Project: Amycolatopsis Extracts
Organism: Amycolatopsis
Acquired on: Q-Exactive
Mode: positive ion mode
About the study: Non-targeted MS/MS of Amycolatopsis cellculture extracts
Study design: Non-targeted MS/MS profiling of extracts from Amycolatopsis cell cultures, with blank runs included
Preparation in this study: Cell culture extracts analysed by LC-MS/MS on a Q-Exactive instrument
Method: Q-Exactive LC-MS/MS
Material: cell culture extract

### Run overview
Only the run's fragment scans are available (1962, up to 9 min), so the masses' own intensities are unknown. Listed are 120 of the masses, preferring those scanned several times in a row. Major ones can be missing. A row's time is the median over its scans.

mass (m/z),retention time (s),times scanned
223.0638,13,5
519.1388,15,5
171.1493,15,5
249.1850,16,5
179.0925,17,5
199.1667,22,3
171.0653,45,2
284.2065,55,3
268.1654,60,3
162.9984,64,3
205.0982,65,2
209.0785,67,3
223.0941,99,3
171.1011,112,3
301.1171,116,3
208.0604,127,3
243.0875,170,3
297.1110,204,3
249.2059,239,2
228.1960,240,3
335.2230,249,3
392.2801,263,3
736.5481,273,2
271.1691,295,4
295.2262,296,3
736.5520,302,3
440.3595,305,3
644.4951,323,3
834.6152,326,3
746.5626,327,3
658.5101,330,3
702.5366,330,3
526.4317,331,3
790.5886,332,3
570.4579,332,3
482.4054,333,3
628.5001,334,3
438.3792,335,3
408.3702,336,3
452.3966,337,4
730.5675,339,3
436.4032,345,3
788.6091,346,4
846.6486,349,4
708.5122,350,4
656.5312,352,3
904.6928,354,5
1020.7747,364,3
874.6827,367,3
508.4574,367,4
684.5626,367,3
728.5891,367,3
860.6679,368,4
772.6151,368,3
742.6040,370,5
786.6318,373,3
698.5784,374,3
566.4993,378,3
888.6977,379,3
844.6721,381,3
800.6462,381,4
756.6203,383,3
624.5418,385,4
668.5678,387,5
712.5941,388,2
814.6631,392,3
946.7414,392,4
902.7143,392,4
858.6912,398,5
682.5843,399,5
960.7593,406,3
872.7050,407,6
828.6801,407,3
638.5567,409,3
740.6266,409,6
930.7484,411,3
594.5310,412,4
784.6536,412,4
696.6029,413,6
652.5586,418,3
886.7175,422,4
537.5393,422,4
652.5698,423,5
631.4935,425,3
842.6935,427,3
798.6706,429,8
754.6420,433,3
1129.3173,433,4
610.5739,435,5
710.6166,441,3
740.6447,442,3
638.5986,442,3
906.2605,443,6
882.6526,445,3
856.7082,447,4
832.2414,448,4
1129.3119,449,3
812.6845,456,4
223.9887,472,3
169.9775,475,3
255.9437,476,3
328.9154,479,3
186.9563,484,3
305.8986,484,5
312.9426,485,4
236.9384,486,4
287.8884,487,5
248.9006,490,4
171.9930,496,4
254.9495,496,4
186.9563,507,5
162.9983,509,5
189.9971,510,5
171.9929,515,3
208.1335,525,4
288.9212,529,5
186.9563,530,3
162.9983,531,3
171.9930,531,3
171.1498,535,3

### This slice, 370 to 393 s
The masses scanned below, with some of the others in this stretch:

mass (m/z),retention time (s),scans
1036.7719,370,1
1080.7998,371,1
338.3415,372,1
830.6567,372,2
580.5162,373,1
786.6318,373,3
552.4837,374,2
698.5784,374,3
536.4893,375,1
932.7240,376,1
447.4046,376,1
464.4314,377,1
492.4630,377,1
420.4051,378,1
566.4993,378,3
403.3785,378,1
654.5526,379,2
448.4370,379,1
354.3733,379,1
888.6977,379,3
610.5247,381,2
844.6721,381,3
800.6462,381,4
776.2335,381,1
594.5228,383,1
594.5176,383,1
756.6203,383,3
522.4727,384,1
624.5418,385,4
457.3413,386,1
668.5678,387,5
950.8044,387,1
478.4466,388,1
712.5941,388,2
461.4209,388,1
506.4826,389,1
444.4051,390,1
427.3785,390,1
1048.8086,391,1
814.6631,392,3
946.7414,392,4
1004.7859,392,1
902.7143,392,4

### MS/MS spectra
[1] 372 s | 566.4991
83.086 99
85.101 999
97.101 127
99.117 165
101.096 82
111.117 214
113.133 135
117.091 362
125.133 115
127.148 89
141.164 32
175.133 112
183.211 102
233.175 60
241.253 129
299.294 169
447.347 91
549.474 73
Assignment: C31H68NO7+; most likely C31H64O7 as [M+NH4]+. No structure assigned.
Annotated peaks:
83.086: C6H11+
85.101: C6H13+
97.101: C7H13+
99.117: C7H15+
101.096: C6H13O+
111.117: C8H15+
113.133: C8H17+
117.091: C6H13O2+
125.133: C9H17+
127.148: C9H19+
175.133: C9H19O3+
183.211: C13H27+
233.175: C12H25O4+
241.253: C16H33O+
299.294: C19H39O2+
549.474: C31H65O7+ loss of NH3

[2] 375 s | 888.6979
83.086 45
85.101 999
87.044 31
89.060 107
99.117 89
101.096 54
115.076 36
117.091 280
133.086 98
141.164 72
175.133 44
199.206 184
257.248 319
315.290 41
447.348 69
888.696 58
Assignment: C46H98NO14+; most likely C46H94O14 as [M+NH4]+. No structure assigned. This scan alone may not settle the call.
Annotated peaks:
83.086: C6H11+
85.101: C6H13+
89.060: C4H9O2+
99.117: C7H15+
101.096: C6H13O+
117.091: C6H13O2+
133.086: C6H13O3+
141.164: C10H21+
175.133: C9H19O3+
199.206: C13H27O+
257.248: C16H33O2+
315.290: C19H39O3+
447.348: C28H47O4+
888.696: C46H98NO14+ (precursor)

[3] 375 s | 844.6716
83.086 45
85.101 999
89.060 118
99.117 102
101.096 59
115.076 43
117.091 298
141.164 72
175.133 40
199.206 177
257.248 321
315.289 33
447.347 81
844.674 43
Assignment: C44H94NO13+; most likely C44H90O13 as [M+NH4]+. No structure assigned. This scan alone may not settle the call.
Annotated peaks:
83.086: C6H11+
85.101: C6H13+
99.117: C7H15+
101.096: C6H13O+
115.076: C6H11O2+
117.091: C6H13O2+
141.164: C10H21+
175.133: C9H19O3+
199.206: C13H27O+
257.248: C16H33O2+
447.347: C28H47O4+
844.674: C44H94NO13+ (precursor)

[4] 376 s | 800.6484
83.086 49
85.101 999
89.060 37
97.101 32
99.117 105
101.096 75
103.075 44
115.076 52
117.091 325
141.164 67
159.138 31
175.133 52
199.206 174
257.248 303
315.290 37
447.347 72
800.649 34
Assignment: C42H90NO12+; most likely C42H86O12 as [M+NH4]+. No structure assigned. This scan alone may not settle the call.
Possible structures for C42H86O12 [M+NH4]+ (probability):
CCCCCCCCCCCCCCOCC(C)OCC(C)OCC(C)OCC(C)OCC(C)OCC(C)OCCOCCOCCOCCOCCO (0.18)
other (0.82)
Annotated peaks:
83.086: C6H11+
85.101: C6H13+
99.117: C7H15+
101.096: C6H13O+
103.075: C5H11O2+
115.076: C6H11O2+
117.091: C6H13O2+
141.164: C10H21+
175.133: C9H19O3+
199.206: C13H27O+
257.248: C16H33O2+
800.649: C42H90NO12+ (precursor)

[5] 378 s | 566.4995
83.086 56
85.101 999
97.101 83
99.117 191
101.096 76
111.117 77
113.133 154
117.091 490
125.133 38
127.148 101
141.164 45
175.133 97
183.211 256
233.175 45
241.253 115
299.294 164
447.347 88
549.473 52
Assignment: C31H68NO7+; most likely C31H64O7 as [M+NH4]+. No structure assigned.
Annotated peaks:
83.086: C6H11+
85.101: C6H13+
97.101: C7H13+
99.117: C7H15+
101.096: C6H13O+
111.117: C8H15+
113.133: C8H17+
117.091: C6H13O2+
127.148: C9H19+
141.164: C10H21+
175.133: C9H19O3+
183.211: C13H27+
233.175: C12H25O4+
241.253: C16H33O+
299.294: C19H39O2+
549.473: C31H65O7+ loss of NH3

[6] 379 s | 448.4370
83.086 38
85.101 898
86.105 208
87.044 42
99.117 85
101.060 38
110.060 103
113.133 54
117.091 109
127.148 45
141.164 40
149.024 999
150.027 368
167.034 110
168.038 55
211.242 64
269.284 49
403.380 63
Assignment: Small ions: 113.133 C8H17+, 99.117 C7H15+, 85.101 C6H13+. Formula: undetermined. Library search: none.

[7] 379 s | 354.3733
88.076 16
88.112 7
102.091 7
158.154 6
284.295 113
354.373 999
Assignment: Likely N-(3-methylbutyl)octadecanamide, CCCCCCCCCCCCCCCCCC(=O)NCCC(C)C or a close isomer (C23H47NO, [M+H]+).
Annotated peaks:
88.076: C4H10NO+
88.112: C5H14N+
102.091: C5H12NO+
158.154: C9H20NO+ loss of C14H28
284.295: C18H38NO+ loss of C5H10
354.373: C23H48NO+ (precursor)

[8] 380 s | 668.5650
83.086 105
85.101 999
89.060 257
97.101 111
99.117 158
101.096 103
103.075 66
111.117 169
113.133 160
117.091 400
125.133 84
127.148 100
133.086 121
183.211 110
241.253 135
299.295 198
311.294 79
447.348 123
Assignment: [M+NH4]+ of C36H74O9; a weak lead is CCCCCCCCCCCCCCCOCC(C)OCC(C)OCC(C)OCC(C)OCC(C)OCCOCCOCCO or something close to it.
Possible structures for C36H74O9 [M+NH4]+ (probability):
CCCCCCCCCCCCCCCOCC(C)OCC(C)OCC(C)OCC(C)OCC(C)OCCOCCOCCO (0.05)
CCCCCCCCCCCCCCOCC(C)OCC(C)OCC(C)OCC(C)OCC(C)OCC(C)OCCOCCO (0.04)
CCCCCCCCCCCCCOCC(C)OCC(C)OCC(C)OCC(C)OCC(C)OCC(C)OCCOCCOC (in silico) (0.03)
other (0.88)
Annotated peaks:
83.086: C6H11+
85.101: C6H13+
97.101: C7H13+
99.117: C7H15+
101.096: C6H13O+
103.075: C5H11O2+
111.117: C8H15+
113.133: C8H17+
117.091: C6H13O2+
125.133: C9H17+
127.148: C9H19+
183.211: C13H27+
241.253: C16H33O+
299.295: C19H39O2+
311.294: C20H39O2+

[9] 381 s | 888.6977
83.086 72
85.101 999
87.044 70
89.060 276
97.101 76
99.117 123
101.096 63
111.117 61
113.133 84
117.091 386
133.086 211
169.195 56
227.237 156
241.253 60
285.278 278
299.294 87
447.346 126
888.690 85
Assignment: C46H98NO14+; most likely C46H94O14 as [M+NH4]+. No structure assigned.
Annotated peaks:
83.086: C6H11+
85.101: C6H13+
87.044: C4H7O2+
89.060: C4H9O2+
97.101: C7H13+
99.117: C7H15+
101.096: C6H13O+
111.117: C8H15+
113.133: C8H17+
117.091: C6H13O2+
133.086: C6H13O3+
169.195: C12H25+
227.237: C15H31O+
241.253: C16H33O+
285.278: C18H37O2+
299.294: C19H39O2+
447.346: C28H47O4+
888.690: C46H98NO14+ (precursor)

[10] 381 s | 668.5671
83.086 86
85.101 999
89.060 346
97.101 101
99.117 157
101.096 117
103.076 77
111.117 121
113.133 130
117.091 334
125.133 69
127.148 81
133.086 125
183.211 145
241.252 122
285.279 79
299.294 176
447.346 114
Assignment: [M+NH4]+ of C36H74O9; a weak lead is CCCCCCCCCCCCCCCOCC(C)OCC(C)OCC(C)OCC(C)OCC(C)OCCOCCOCCO or something close to it.
Possible structures for C36H74O9 [M+NH4]+ (probability):
CCCCCCCCCCCCCCCOCC(C)OCC(C)OCC(C)OCC(C)OCC(C)OCCOCCOCCO (0.05)
CCCCCCCCCCCCCCOCC(C)OCC(C)OCC(C)OCC(C)OCC(C)OCC(C)OCCOCCO (0.04)
CCCCCCCCCCCCCOCC(C)OCC(C)OCC(C)OCC(C)OCC(C)OCC(C)OCCOCCOC (in silico) (0.03)
other (0.88)
Annotated peaks:
83.086: C6H11+
85.101: C6H13+
97.101: C7H13+
99.117: C7H15+
101.096: C6H13O+
103.076: C5H11O2+
111.117: C8H15+
113.133: C8H17+
117.091: C6H13O2+
125.133: C9H17+
127.148: C9H19+
183.211: C13H27+
241.252: C16H33O+
285.279: C18H37O2+
299.294: C19H39O2+

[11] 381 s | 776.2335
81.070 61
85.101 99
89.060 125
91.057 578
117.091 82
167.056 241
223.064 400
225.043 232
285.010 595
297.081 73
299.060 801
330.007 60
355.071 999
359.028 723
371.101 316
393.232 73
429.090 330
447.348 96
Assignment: Likely siloxane background ion.

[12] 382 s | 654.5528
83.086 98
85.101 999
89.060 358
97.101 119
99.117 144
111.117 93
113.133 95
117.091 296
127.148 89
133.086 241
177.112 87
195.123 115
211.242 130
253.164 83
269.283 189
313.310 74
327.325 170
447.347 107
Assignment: C35H76NO9+; most likely C35H72O9 as [M+NH4]+. No structure assigned.
Possible structures for C35H72O9 [M+NH4]+ (probability):
CCCCCCCCCCCCCCCOCCOCCOCCOCCOCCOCCOCCOCCOCCCC (0.18)
other (0.82)
Annotated peaks:
83.086: C6H11+
85.101: C6H13+
97.101: C7H13+
99.117: C7H15+
111.117: C8H15+
113.133: C8H17+
117.091: C6H13O2+
127.148: C9H19+
195.123: C8H19O5+
211.242: C15H31+
253.164: C11H25O6+
269.283: C18H37O+
313.310: C20H41O2+
327.325: C21H43O2+

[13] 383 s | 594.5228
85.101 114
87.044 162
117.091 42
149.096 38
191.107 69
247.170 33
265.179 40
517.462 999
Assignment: Small ions: 87.044 C4H7O2+, 85.101 C6H13+. Tentative formulas, best first: C40H68NO2+ 0.35. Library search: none.

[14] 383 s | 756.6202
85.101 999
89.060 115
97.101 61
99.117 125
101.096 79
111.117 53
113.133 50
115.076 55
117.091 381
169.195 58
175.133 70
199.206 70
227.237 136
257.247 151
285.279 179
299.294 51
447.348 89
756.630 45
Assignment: Small ions: 169.195 C12H25+, 113.133 C8H17+, 111.117 C8H15+, 99.117 C7H15+, 97.101 C7H13+, 89.060 C4H9O2+, 85.101 C6H13+. Formula: undetermined. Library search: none.

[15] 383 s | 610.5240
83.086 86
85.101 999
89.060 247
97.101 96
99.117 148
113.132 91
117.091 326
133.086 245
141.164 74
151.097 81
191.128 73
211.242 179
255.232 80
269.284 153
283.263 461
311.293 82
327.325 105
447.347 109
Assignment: C33H72NO8+; most likely C33H68O8 as [M+NH4]+. No structure assigned. Class: Organooxygen compounds. This scan alone may not settle the call.
Possible structures for C33H68O8 [M+NH4]+ (probability):
CCCCCCCCCCCCOCC(C)OCC(C)OCC(C)OCC(C)OCC(C)OCC(C)OCC(C)O (in silico) (0.16)
other (0.84)
Annotated peaks:
83.086: C6H11+
85.101: C6H13+
97.101: C7H13+
99.117: C7H15+
113.132: C8H17+
117.091: C6H13O2+
141.164: C10H21+
151.097: C6H15O4+
191.128: C9H19O4+
211.242: C15H31+
255.232: C16H31O2+
269.284: C18H37O+
283.263: C18H35O2+
311.293: C20H39O2+
327.325: C21H43O2+

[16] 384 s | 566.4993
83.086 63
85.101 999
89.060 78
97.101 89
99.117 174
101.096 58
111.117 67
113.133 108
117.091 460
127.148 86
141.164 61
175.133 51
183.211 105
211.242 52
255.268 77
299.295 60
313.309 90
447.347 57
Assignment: C31H68NO7+; most likely C31H64O7 as [M+NH4]+. No structure assigned.
Annotated peaks:
83.086: C6H11+
85.101: C6H13+
97.101: C7H13+
99.117: C7H15+
101.096: C6H13O+
111.117: C8H15+
113.133: C8H17+
117.091: C6H13O2+
127.148: C9H19+
141.164: C10H21+
175.133: C9H19O3+
183.211: C13H27+
211.242: C15H31+
255.268: C17H35O+
299.295: C19H39O2+

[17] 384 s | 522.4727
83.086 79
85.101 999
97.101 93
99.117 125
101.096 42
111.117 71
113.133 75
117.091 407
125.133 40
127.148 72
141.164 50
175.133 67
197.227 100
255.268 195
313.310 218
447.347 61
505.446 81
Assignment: C29H64NO6+; most likely C29H60O6 as [M+NH4]+. No structure assigned.
Possible structures for C29H60O6 [M+NH4]+ (probability):
CCCCCCCCCCCCCCOCC(C)OCC(C)OCC(C)OCC(C)OCC(C)O (in silico) (0.18)
other (0.82)
Annotated peaks:
83.086: C6H11+
85.101: C6H13+
97.101: C7H13+
99.117: C7H15+
101.096: C6H13O+
111.117: C8H15+
113.133: C8H17+
117.091: C6H13O2+
127.148: C9H19+
141.164: C10H21+
175.133: C9H19O3+
197.227: C14H29+
255.268: C17H35O+
505.446: C29H61O6+ loss of NH3

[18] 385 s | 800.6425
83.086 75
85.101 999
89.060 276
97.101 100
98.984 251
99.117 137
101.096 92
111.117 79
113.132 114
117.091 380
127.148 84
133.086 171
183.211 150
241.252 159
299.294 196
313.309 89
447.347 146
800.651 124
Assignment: C42H90NO12+; most likely C42H86O12 as [M+NH4]+. No structure assigned.
Possible structures for C42H86O12 [M+NH4]+ (probability):
CCCCCCCCCCCCCCOCC(C)OCC(C)OCC(C)OCC(C)OCC(C)OCC(C)OCCOCCOCCOCCOCCO (0.25)
other (0.75)
Annotated peaks:
83.086: C6H11+
85.101: C6H13+
97.101: C7H13+
99.117: C7H15+
101.096: C6H13O+
111.117: C8H15+
113.132: C8H17+
117.091: C6H13O2+
127.148: C9H19+
183.211: C13H27+
241.252: C16H33O+
299.294: C19H39O2+
313.309: C20H41O2+
800.651: C42H90NO12+ (precursor)

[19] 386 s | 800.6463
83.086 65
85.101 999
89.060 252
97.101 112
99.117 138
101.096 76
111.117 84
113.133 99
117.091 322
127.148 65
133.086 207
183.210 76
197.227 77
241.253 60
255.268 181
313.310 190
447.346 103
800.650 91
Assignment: C42H90NO12+; most likely C42H86O12 as [M+NH4]+. No structure assigned.
Possible structures for C42H86O12 [M+NH4]+ (probability):
CCCCCCCCCCCCCCOCC(C)OCC(C)OCC(C)OCC(C)OCC(C)OCC(C)OCCOCCOCCOCCOCCO (0.25)
other (0.75)
Annotated peaks:
83.086: C6H11+
85.101: C6H13+
97.101: C7H13+
99.117: C7H15+
101.096: C6H13O+
111.117: C8H15+
113.133: C8H17+
117.091: C6H13O2+
127.148: C9H19+
183.210: C13H27+
197.227: C14H29+
241.253: C16H33O+
255.268: C17H35O+
313.310: C20H41O2+
800.650: C42H90NO12+ (precursor)

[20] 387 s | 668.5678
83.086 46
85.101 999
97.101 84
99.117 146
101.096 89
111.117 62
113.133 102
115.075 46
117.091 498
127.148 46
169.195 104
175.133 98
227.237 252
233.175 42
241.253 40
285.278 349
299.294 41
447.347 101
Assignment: C36H78NO9+; most likely C36H74O9 as [M+NH4]+. No structure assigned. Class: Organooxygen compounds. This scan alone may not settle the call.
Annotated peaks:
83.086: C6H11+
85.101: C6H13+
97.101: C7H13+
99.117: C7H15+
101.096: C6H13O+
111.117: C8H15+
113.133: C8H17+
115.075: C6H11O2+
117.091: C6H13O2+
127.148: C9H19+
169.195: C12H25+
175.133: C9H19O3+
227.237: C15H31O+
233.175: C12H25O4+
241.253: C16H33O+
285.278: C18H37O2+
299.294: C19H39O2+

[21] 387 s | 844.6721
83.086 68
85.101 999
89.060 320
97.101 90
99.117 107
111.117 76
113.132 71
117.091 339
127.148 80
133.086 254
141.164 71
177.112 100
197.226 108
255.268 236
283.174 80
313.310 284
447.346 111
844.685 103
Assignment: C44H94NO13+; most likely C44H90O13 as [M+NH4]+. No structure assigned.
Possible structures for C44H90O13 [M+NH4]+ (probability):
CCCCCCCCCCCCCCOCC(C)OCC(C)OCC(C)OCC(C)OCC(C)OCC(C)OCCOCCOCCOCCOCCOCCO (0.11)
other (0.89)
Annotated peaks:
83.086: C6H11+
85.101: C6H13+
97.101: C7H13+
99.117: C7H15+
111.117: C8H15+
113.132: C8H17+
117.091: C6H13O2+
127.148: C9H19+
141.164: C10H21+
197.226: C14H29+
255.268: C17H35O+
283.174: C12H27O7+
313.310: C20H41O2+
447.346: C28H47O4+

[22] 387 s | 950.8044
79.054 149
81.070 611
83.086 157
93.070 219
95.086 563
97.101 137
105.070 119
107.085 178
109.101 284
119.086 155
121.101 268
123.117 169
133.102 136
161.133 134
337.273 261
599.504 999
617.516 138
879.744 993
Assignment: Ion formula probably C57H108NO9+.
Annotated peaks:
79.054: C6H7+
81.070: C6H9+
83.086: C6H11+
93.070: C7H9+
95.086: C7H11+
97.101: C7H13+
105.070: C8H9+
107.085: C8H11+
109.101: C8H13+
119.086: C9H11+
121.101: C9H13+
123.117: C9H15+
133.102: C10H13+
161.133: C12H17+
337.273: C21H37O3+
617.516: C39H69O5+
879.744: C57H99O6+

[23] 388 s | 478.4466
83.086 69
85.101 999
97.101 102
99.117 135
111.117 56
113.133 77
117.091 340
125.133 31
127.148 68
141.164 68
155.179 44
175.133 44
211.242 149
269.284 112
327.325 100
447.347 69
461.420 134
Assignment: C27H60NO5+; most likely C27H56O5 as [M+NH4]+. No structure assigned. This scan alone may not settle the call.
Annotated peaks:
83.086: C6H11+
85.101: C6H13+
97.101: C7H13+
99.117: C7H15+
111.117: C8H15+
113.133: C8H17+
117.091: C6H13O2+
127.148: C9H19+
141.164: C10H21+
155.179: C11H23+
175.133: C9H19O3+
211.242: C15H31+
461.420: C27H57O5+ loss of NH3

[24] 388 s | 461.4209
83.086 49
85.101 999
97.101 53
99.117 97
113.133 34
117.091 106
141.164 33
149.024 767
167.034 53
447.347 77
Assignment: Appears at about the same time as scan 23, and together they fit one molecule, C27H56O5, as [M+NH4]+ there and [M+H]+ here. Going by this scan only: Small ions: 99.117 C7H15+, 97.101 C7H13+, 85.101 C6H13+. Formula: undetermined. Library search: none.

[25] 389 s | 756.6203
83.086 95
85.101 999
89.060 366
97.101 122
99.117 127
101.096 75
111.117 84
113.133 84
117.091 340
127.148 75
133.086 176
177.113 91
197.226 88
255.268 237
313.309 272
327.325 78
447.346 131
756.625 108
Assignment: Small ions: 127.148 C9H19+, 113.133 C8H17+, 111.117 C8H15+, 99.117 C7H15+, 97.101 C7H13+, 89.060 C4H9O2+, 85.101 C6H13+, 83.086 C6H11+. Often a marker: 89.060 (polyethylene glycol unit); isomers are possible. Formula: undetermined. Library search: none.

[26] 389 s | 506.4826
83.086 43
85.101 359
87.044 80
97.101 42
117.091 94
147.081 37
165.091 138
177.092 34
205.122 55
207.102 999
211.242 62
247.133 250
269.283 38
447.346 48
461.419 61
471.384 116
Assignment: Small ions: 87.044 C4H7O2+, 85.101 C6H13+. Formula: undetermined. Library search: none.

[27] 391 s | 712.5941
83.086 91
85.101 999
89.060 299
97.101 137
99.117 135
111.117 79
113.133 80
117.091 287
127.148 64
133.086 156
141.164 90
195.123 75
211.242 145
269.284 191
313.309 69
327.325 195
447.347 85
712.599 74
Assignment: Small ions: 141.164 C10H21+, 127.148 C9H19+, 113.133 C8H17+, 111.117 C8H15+, 99.117 C7H15+, 97.101 C7H13+, 89.060 C4H9O2+, 85.101 C6H13+, 83.086 C6H11+. Often a marker: 89.060 (polyethylene glycol unit); isomers are possible. Formula: undetermined. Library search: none.

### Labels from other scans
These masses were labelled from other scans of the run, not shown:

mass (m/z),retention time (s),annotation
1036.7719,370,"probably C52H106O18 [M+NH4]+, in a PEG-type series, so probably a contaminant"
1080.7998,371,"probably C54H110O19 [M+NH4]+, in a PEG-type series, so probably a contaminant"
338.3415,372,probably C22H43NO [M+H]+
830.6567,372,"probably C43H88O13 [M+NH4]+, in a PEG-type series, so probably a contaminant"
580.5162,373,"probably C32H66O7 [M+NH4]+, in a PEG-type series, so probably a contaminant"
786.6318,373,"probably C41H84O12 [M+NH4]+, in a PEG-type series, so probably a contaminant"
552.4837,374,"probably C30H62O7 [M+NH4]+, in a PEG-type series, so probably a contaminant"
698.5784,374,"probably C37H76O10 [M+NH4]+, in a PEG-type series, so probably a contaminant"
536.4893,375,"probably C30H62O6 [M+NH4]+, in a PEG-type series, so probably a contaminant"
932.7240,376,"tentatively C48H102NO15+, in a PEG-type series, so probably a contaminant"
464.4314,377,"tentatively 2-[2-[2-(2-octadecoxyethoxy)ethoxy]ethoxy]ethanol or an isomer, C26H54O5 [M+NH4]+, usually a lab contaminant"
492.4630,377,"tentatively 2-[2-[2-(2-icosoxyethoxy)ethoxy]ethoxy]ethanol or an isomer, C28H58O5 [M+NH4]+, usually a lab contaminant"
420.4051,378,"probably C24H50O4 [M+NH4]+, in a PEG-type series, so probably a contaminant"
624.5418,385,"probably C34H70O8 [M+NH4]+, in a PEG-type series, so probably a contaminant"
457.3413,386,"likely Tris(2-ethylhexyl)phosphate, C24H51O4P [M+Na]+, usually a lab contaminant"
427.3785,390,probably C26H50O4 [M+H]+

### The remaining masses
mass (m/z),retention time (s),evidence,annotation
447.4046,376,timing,"probably [M+H]+ of the molecule that gives 464.4314 (C26H54O5), usually a lab contaminant"
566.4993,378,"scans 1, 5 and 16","probably C31H64O7 [M+NH4]+, in a PEG-type series, so probably a contaminant"
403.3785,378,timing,"probably [M+H]+ of the molecule that gives 420.4051 (C24H50O4), in a PEG-type series, so probably a contaminant"
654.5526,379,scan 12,"probably C35H72O9 [M+NH4]+, in a PEG-type series, so probably a contaminant"
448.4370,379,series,"probably a PEG-type polymer or detergent, in a series 44.026 Da apart in neutral mass"
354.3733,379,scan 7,"likely N-(3-methylbutyl)octadecanamide or an isomer, C23H47NO [M+H]+"
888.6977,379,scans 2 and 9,"probably C46H94O14 [M+NH4]+, in a PEG-type series, so probably a contaminant"
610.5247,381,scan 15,"probably C33H68O8 [M+NH4]+, in a PEG-type series, so probably a contaminant"
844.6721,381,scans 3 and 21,"probably C44H90O13 [M+NH4]+, in a PEG-type series, so probably a contaminant"
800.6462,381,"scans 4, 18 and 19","probably C42H86O12 [M+NH4]+, in a PEG-type series, so probably a contaminant"
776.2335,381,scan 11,probably a siloxane background ion
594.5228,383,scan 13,unlabelled
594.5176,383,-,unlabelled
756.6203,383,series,"probably a PEG-type polymer or detergent, in a series 44.026 Da apart in neutral mass"
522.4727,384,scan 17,"probably C29H60O6 [M+NH4]+, in a PEG-type series, so probably a contaminant"
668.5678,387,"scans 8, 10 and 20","tentatively CCCCCCCCCCCCCCCOCC(C)OCC(C)OCC(C)OCC(C)OCC(C)OCCOCCOCCO or an isomer, C36H74O9 [M+NH4]+, usually a lab contaminant"
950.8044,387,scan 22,tentatively C57H108NO9+
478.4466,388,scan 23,"probably C27H56O5 [M+NH4]+, in a PEG-type series, so probably a contaminant"
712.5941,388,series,"probably a PEG-type polymer or detergent, in a series 44.026 Da apart in neutral mass"
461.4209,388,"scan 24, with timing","probably [M+H]+ of the molecule that gives 478.4466 (C27H56O5), in a PEG-type series, so probably a contaminant"
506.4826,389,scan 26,unlabelled
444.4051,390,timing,probably [M+NH4]+ of the molecule that gives 427.3785 (C26H50O4)
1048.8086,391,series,"probably a PEG-type polymer or detergent, in a series 44.026 Da apart in neutral mass"
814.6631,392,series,"probably a PEG-type polymer or detergent, in a series 44.026 Da apart in neutral mass"
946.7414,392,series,"probably a PEG-type polymer or detergent, in a series 44.026 Da apart in neutral mass"
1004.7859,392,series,"probably a PEG-type polymer or detergent, in a series 44.026 Da apart in neutral mass"
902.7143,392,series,"probably a PEG-type polymer or detergent, in a series 44.026 Da apart in neutral mass"

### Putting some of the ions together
- At 377 s, 2 masses probably come from one molecule, tentatively 2-[2-[2-(2-octadecoxyethoxy)ethoxy]ethoxy]ethanol or an isomer (C26H54O5), usually a lab contaminant: 464.4314 [M+NH4]+ and 447.4046 [M+H]+.
- At 378 s, 2 masses probably come from one molecule, C24H50O4, in a PEG-type series, so probably a contaminant: 420.4051 [M+NH4]+ and 403.3785 [M+H]+.
- At 388 s, 2 masses probably come from one molecule, C27H56O5, in a PEG-type series, so probably a contaminant: 478.4466 [M+NH4]+ and 461.4209 [M+H]+.
- At 390 s, 2 masses probably come from one molecule, C26H50O4: 427.3785 [M+H]+ and 444.4051 [M+NH4]+.